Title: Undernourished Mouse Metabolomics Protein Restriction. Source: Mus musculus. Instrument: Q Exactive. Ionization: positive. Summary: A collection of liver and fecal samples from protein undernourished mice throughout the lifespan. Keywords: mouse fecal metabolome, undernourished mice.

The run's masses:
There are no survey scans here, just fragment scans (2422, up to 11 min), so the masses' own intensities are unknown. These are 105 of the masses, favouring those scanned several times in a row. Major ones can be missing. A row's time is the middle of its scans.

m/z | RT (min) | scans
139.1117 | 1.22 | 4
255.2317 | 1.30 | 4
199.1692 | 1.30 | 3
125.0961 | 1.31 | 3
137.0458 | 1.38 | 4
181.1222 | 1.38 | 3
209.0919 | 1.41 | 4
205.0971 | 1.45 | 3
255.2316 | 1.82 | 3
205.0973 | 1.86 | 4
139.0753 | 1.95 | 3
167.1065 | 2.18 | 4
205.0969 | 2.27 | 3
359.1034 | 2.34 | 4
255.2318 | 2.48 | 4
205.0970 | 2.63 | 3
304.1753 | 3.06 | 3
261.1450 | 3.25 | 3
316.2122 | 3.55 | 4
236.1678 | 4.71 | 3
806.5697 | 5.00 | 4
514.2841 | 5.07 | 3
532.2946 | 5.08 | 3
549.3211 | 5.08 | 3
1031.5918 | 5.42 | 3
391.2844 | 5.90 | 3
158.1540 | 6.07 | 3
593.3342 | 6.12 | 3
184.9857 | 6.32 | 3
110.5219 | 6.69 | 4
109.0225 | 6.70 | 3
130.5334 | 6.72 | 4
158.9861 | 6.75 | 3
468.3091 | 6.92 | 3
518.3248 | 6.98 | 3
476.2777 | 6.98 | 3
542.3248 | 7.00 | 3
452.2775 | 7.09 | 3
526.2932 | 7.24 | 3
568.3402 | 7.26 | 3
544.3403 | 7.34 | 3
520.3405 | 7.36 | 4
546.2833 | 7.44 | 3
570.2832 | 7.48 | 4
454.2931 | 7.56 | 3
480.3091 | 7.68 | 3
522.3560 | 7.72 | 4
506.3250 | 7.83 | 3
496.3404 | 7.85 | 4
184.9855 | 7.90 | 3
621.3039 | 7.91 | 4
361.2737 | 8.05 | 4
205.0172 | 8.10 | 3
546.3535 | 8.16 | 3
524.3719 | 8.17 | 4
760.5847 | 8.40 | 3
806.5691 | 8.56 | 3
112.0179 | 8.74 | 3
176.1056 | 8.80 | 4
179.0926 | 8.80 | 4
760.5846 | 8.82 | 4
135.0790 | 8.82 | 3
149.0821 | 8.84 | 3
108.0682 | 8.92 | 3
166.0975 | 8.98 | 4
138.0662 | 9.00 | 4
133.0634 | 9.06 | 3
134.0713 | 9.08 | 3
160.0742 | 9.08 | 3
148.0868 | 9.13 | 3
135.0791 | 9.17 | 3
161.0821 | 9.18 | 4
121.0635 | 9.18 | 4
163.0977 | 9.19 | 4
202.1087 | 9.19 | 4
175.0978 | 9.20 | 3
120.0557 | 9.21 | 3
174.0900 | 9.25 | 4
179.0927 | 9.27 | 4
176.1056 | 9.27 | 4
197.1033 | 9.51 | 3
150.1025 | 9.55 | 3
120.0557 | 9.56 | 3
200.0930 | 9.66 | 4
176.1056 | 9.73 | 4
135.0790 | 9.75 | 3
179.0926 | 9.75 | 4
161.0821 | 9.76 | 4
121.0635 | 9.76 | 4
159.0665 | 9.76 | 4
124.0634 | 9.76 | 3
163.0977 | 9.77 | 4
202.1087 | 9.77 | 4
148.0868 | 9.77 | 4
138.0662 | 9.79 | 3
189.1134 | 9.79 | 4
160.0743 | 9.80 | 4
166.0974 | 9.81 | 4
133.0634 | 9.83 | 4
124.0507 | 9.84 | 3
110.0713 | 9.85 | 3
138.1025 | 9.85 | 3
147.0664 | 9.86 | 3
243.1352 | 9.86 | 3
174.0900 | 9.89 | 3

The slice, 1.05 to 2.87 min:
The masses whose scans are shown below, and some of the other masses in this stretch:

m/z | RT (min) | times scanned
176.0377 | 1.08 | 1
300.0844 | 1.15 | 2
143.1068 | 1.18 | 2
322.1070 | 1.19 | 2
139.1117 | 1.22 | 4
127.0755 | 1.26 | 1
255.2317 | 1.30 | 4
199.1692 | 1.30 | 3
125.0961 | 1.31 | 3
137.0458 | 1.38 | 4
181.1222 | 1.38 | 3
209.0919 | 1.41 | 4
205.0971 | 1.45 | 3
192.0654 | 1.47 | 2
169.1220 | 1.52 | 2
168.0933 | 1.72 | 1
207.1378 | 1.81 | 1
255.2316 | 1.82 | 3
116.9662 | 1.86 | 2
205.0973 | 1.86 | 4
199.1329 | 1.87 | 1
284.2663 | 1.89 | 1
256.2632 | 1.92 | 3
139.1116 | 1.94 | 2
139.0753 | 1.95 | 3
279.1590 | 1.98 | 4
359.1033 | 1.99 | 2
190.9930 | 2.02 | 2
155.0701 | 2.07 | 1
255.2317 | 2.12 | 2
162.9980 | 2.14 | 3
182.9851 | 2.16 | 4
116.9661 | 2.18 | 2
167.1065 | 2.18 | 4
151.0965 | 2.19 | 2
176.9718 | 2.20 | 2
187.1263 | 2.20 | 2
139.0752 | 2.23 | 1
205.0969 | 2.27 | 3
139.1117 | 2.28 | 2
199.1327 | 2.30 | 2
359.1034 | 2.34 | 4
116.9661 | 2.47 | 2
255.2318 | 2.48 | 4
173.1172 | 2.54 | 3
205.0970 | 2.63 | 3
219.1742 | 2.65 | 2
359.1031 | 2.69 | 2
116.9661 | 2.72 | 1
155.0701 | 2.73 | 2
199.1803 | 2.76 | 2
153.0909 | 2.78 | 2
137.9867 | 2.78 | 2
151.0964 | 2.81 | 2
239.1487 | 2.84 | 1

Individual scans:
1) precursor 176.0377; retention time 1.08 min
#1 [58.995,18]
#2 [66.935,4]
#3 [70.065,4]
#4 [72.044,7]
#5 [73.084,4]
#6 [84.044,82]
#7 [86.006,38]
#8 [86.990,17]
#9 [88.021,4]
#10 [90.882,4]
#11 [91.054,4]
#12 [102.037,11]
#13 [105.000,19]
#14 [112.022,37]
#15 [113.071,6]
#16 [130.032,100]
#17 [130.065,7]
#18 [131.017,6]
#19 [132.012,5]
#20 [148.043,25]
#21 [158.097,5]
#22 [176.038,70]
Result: Composition C6H10NO3S+; not identified further.

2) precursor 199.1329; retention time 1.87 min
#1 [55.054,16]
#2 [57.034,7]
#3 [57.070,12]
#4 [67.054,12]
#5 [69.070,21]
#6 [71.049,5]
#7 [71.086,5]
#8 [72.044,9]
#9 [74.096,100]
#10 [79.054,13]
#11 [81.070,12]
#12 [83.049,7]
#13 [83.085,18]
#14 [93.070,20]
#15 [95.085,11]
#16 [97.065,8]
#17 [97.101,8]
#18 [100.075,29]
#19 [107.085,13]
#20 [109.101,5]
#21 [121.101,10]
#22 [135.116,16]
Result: Losses from the precursor: CH2O2 + H2O to 135.116. Composition C11H19O3+; not identified further.

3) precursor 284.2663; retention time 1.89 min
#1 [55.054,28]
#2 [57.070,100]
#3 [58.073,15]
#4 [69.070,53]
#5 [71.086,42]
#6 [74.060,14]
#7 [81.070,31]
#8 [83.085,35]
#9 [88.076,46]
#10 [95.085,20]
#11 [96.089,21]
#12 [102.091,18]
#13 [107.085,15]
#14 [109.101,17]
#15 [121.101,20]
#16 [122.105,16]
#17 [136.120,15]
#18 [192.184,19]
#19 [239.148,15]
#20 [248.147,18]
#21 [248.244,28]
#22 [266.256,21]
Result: Losses from the precursor: H2O to 266.256, 2 H2O to 248.244. Best ion formula, uncertain: C18H35O2+. The selected precursor is its M+1 isotope peak.

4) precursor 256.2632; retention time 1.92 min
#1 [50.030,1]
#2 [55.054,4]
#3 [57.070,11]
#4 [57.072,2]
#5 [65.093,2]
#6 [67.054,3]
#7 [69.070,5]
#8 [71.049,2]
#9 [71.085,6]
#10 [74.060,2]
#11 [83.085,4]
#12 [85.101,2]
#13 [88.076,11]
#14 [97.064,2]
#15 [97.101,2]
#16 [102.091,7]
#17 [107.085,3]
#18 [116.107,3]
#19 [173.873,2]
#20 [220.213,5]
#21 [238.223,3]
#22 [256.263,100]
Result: Likely Palmitamide, CCCCCCCCCCCCCCCC(N)=O or a close isomer (C16H33NO, [M+H]+).

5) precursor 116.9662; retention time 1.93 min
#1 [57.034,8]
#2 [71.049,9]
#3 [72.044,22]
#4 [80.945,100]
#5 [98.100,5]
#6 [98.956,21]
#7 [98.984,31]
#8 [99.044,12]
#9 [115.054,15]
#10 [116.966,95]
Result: Likely inorganic or metal-containing ion. This scan alone may not settle the call.

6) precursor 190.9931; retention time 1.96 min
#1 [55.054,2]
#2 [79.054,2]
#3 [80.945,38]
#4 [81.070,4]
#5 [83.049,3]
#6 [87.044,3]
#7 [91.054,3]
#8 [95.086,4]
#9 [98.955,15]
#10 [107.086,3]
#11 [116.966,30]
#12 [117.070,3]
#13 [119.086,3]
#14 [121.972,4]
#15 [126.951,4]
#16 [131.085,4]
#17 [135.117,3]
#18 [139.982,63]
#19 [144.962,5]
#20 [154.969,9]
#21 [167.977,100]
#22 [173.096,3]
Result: Likely inorganic or metal-containing ion.

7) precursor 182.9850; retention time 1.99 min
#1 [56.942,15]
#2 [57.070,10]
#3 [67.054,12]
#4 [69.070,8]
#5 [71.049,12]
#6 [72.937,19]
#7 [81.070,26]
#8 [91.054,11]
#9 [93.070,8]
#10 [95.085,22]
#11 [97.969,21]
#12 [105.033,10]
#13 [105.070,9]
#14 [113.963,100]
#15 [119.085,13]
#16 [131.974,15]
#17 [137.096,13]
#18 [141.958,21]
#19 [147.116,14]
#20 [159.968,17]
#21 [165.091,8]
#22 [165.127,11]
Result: Likely iron adduct ion: FeC5H7N2O2+. This scan alone may not settle the call.

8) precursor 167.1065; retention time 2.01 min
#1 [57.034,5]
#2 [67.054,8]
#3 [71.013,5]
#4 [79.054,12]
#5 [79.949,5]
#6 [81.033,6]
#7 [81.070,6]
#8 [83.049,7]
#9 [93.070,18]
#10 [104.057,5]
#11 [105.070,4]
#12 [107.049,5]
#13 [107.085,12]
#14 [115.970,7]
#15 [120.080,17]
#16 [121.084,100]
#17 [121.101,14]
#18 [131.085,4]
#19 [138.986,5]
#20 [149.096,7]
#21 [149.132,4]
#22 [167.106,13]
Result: Losses from the precursor: CH2O2 to 121.101, C2H4O2 to 107.085. Low-mass fragments fit 121.101 C9H13+, 120.080 C8H10N+, 107.085 C8H11+, 93.070 C7H9+, 79.054 C6H7+. Commonly read as 120.080 (phenylalanine immonium), though other structures fit. No confident formula. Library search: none.

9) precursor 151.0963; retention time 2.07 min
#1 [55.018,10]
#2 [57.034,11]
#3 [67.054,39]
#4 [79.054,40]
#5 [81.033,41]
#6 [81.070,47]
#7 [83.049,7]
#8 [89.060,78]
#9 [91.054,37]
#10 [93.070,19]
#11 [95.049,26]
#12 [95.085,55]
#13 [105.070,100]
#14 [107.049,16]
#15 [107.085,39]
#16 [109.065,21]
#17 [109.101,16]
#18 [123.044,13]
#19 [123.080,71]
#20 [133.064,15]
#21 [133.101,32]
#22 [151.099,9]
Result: Composition C6H15O4+; not identified further. Some main peaks are unassigned, so the spectrum may be mixed.

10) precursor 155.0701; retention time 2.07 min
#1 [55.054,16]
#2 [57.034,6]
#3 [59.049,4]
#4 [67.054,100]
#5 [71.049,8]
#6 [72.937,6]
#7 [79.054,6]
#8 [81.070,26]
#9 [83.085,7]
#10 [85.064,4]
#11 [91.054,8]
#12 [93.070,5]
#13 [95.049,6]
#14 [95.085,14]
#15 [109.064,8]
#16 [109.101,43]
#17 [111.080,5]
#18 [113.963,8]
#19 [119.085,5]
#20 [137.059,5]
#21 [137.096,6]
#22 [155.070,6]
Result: Losses from the precursor: C2H2O3 to 81.070. Likely formula C8H10O3 ([M+H]+, ion C8H11O3+).

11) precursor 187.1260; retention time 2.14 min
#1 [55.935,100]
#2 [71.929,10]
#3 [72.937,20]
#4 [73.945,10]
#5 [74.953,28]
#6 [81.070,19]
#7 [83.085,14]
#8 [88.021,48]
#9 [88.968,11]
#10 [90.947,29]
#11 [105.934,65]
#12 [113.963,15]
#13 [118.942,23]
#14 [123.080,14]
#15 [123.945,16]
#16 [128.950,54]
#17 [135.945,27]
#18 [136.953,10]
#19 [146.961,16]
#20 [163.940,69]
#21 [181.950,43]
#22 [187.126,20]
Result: Likely inorganic or metal-containing ion.

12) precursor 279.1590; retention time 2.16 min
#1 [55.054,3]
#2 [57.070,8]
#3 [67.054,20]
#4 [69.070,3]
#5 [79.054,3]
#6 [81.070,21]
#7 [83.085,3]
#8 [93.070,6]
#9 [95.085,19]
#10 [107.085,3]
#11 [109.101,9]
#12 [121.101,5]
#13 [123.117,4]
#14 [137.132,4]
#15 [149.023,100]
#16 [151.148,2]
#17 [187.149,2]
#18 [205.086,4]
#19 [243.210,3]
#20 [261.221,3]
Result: Tentatively Dibutyl phthalate, CCCCOC(=O)c1ccccc1C(=O)OCCCC or a related isomer (C16H22O4, [M+H]+).

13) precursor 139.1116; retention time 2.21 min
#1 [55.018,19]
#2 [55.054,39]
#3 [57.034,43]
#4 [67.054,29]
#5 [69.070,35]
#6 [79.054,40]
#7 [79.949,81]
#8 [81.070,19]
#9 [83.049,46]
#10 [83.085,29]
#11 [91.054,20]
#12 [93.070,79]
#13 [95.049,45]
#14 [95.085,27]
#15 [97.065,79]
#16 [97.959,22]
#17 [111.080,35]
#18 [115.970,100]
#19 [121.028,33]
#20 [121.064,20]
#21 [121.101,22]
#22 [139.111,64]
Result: Losses from the precursor: C2H4 to 111.080, C3H6 to 97.065, C2H6O to 93.070, C4H8 to 83.049. Composition C9H15O+; not identified further.

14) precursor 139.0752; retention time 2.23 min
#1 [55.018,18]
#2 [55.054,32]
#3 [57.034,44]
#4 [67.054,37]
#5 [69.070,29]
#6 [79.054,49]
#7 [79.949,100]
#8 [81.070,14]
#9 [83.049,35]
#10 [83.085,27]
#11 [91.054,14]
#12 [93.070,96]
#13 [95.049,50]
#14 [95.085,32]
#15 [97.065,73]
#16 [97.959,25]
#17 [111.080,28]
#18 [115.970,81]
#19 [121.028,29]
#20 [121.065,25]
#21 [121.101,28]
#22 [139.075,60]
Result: Losses from the precursor: C2H2O to 97.065, CO2 to 95.085, CH2O2 to 93.070, C2H4O2 to 79.054. Composition C8H11O2+; not identified further.

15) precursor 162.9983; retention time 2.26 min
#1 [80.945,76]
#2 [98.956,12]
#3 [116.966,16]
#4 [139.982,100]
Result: Likely inorganic or metal-containing ion.

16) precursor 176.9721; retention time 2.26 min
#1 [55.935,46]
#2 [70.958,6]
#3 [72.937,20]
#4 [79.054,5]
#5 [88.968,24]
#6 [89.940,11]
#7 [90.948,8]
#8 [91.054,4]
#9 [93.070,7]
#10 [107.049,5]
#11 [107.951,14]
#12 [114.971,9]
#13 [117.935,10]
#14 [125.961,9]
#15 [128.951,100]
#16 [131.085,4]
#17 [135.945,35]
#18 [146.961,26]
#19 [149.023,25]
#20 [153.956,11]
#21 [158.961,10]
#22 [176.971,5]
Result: Likely inorganic or metal-containing ion.

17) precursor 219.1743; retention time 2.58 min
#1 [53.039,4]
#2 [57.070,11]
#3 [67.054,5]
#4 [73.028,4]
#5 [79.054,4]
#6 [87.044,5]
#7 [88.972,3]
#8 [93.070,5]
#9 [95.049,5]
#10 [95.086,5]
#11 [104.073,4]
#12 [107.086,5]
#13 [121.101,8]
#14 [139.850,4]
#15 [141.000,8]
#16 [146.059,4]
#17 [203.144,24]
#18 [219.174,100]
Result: Composition C15H23O+; not identified further.
Ranked candidates for C15H22O [M+H]+:
Curlone, C=C1C=CC(C(C)CC(=O)C=C(C)C)CC1 (13%)
CC(C=O)=CCCC1(C)C2CC=C(C)C1C2 (5%)
something else (82%)

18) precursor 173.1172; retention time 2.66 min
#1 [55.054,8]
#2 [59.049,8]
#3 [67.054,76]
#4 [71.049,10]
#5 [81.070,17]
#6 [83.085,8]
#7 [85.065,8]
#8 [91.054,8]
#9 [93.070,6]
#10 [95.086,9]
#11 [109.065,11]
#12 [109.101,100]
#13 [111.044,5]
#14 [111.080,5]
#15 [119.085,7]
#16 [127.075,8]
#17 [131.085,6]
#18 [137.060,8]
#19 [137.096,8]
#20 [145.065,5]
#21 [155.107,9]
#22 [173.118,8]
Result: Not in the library, but it fragments like FA 9:2 offset by +18.0106 = +H2O. Ion formula C9H17O3+. Most simply water added: a hydrated form, or a less dehydrated ion of the same compound, position undetermined. Treat the relationship as a lead only.

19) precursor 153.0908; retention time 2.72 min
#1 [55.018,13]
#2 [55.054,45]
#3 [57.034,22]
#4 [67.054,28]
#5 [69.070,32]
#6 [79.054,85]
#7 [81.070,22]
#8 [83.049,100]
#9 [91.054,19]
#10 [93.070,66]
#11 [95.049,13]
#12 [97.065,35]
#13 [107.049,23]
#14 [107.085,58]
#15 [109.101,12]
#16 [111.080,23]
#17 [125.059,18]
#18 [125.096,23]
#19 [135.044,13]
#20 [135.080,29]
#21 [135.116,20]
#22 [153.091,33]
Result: Composition C9H13O2+; not identified further.

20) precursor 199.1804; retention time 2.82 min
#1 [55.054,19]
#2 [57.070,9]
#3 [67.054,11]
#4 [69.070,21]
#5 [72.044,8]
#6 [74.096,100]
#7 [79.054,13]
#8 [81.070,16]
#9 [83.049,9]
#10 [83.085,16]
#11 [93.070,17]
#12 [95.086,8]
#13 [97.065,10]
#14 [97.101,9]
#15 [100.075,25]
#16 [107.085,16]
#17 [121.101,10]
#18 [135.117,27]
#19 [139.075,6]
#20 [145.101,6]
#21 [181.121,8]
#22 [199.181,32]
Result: Likely formula C11H22N2O ([M+H]+, ion C11H23N2O+). Class: Organic carbonic acids and derivatives.
Ranked candidates for C11H22N2O [M+H]+:
3-cyclohexyl-1,1-diethylurea, CCN(CC)C(=O)NC1CCCCC1 (32%)
something else (68%)

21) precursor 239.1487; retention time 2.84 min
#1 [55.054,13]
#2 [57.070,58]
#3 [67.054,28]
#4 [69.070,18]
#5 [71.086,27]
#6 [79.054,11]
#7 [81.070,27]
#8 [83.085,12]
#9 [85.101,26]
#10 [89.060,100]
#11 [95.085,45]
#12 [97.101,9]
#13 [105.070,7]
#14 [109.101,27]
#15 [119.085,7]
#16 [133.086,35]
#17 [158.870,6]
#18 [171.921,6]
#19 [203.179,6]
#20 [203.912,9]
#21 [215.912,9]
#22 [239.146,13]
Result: Composition C10H23O6+; not identified further.

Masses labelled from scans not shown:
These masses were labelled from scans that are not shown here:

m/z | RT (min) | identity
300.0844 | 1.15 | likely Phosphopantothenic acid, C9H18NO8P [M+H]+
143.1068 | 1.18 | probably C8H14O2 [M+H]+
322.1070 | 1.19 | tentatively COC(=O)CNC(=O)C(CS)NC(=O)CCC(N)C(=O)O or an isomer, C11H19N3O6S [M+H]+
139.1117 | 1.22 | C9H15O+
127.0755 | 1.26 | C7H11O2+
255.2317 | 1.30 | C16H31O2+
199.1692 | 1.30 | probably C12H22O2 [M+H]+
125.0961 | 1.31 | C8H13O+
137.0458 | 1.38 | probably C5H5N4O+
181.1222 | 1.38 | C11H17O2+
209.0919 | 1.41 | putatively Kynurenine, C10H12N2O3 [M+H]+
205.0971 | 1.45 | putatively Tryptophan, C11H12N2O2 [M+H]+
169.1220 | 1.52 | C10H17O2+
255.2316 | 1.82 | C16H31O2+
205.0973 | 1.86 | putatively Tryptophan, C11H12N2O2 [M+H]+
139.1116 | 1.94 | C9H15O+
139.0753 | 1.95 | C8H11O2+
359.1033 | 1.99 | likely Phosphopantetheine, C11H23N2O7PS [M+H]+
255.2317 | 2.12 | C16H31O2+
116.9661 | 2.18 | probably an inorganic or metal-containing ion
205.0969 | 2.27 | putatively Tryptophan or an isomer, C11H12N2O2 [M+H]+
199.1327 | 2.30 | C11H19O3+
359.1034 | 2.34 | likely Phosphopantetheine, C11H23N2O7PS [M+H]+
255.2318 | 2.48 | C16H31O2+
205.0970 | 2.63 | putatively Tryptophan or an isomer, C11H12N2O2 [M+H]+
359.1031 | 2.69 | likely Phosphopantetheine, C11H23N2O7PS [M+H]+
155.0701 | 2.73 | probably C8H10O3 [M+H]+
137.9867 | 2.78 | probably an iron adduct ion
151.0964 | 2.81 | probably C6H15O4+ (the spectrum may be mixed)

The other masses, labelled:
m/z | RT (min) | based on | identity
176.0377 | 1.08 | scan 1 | C6H10NO3S+
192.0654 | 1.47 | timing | probably [M+H-NH3]+ of the molecule that gives 209.0919 (putatively Kynurenine)
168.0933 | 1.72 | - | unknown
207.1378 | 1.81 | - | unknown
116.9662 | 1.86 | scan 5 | probably an inorganic or metal-containing ion
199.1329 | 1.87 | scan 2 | C11H19O3+
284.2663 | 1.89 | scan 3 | perhaps an isotope peak of C18H35O2+
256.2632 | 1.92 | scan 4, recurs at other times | likely Palmitamide or an isomer, C16H33NO [M+H]+, usually a lab contaminant (perhaps background, or a peak's tail)
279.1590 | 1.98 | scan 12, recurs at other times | tentatively Dibutyl phthalate or an isomer, C16H22O4 [M+H]+, usually a lab contaminant (perhaps background, or a peak's tail)
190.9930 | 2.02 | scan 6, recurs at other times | probably an inorganic or metal-containing ion (perhaps background, or a peak's tail)
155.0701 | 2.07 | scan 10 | probably C8H10O3 [M+H]+
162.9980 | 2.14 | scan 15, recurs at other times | probably an inorganic or metal-containing ion (perhaps background, or a peak's tail)
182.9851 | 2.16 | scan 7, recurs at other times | probably an iron adduct ion (perhaps background, or a peak's tail)
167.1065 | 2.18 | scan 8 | unknown
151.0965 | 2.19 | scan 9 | probably C6H15O4+ (the spectrum may be mixed)
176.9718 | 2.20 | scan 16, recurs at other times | probably an inorganic or metal-containing ion (perhaps background, or a peak's tail)
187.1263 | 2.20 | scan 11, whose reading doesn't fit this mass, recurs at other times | unknown (perhaps background, or a peak's tail)
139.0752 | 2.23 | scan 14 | C8H11O2+
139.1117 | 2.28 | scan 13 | C9H15O+
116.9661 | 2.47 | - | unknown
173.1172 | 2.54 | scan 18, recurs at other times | C9H17O3+ (perhaps background, or a peak's tail)
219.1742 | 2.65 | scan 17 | C15H23O+
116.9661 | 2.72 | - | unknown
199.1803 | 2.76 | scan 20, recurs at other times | probably C11H22N2O [M+H]+ (perhaps background, or a peak's tail)
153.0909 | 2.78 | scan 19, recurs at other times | C9H13O2+ (perhaps background, or a peak's tail)
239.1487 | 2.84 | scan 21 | C10H23O6+

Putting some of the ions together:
- At 1.41 min, 2 masses probably come from one molecule, putatively Kynurenine (C10H12N2O3): 209.0919 [M+H]+ and 192.0654 [M+H-NH3]+.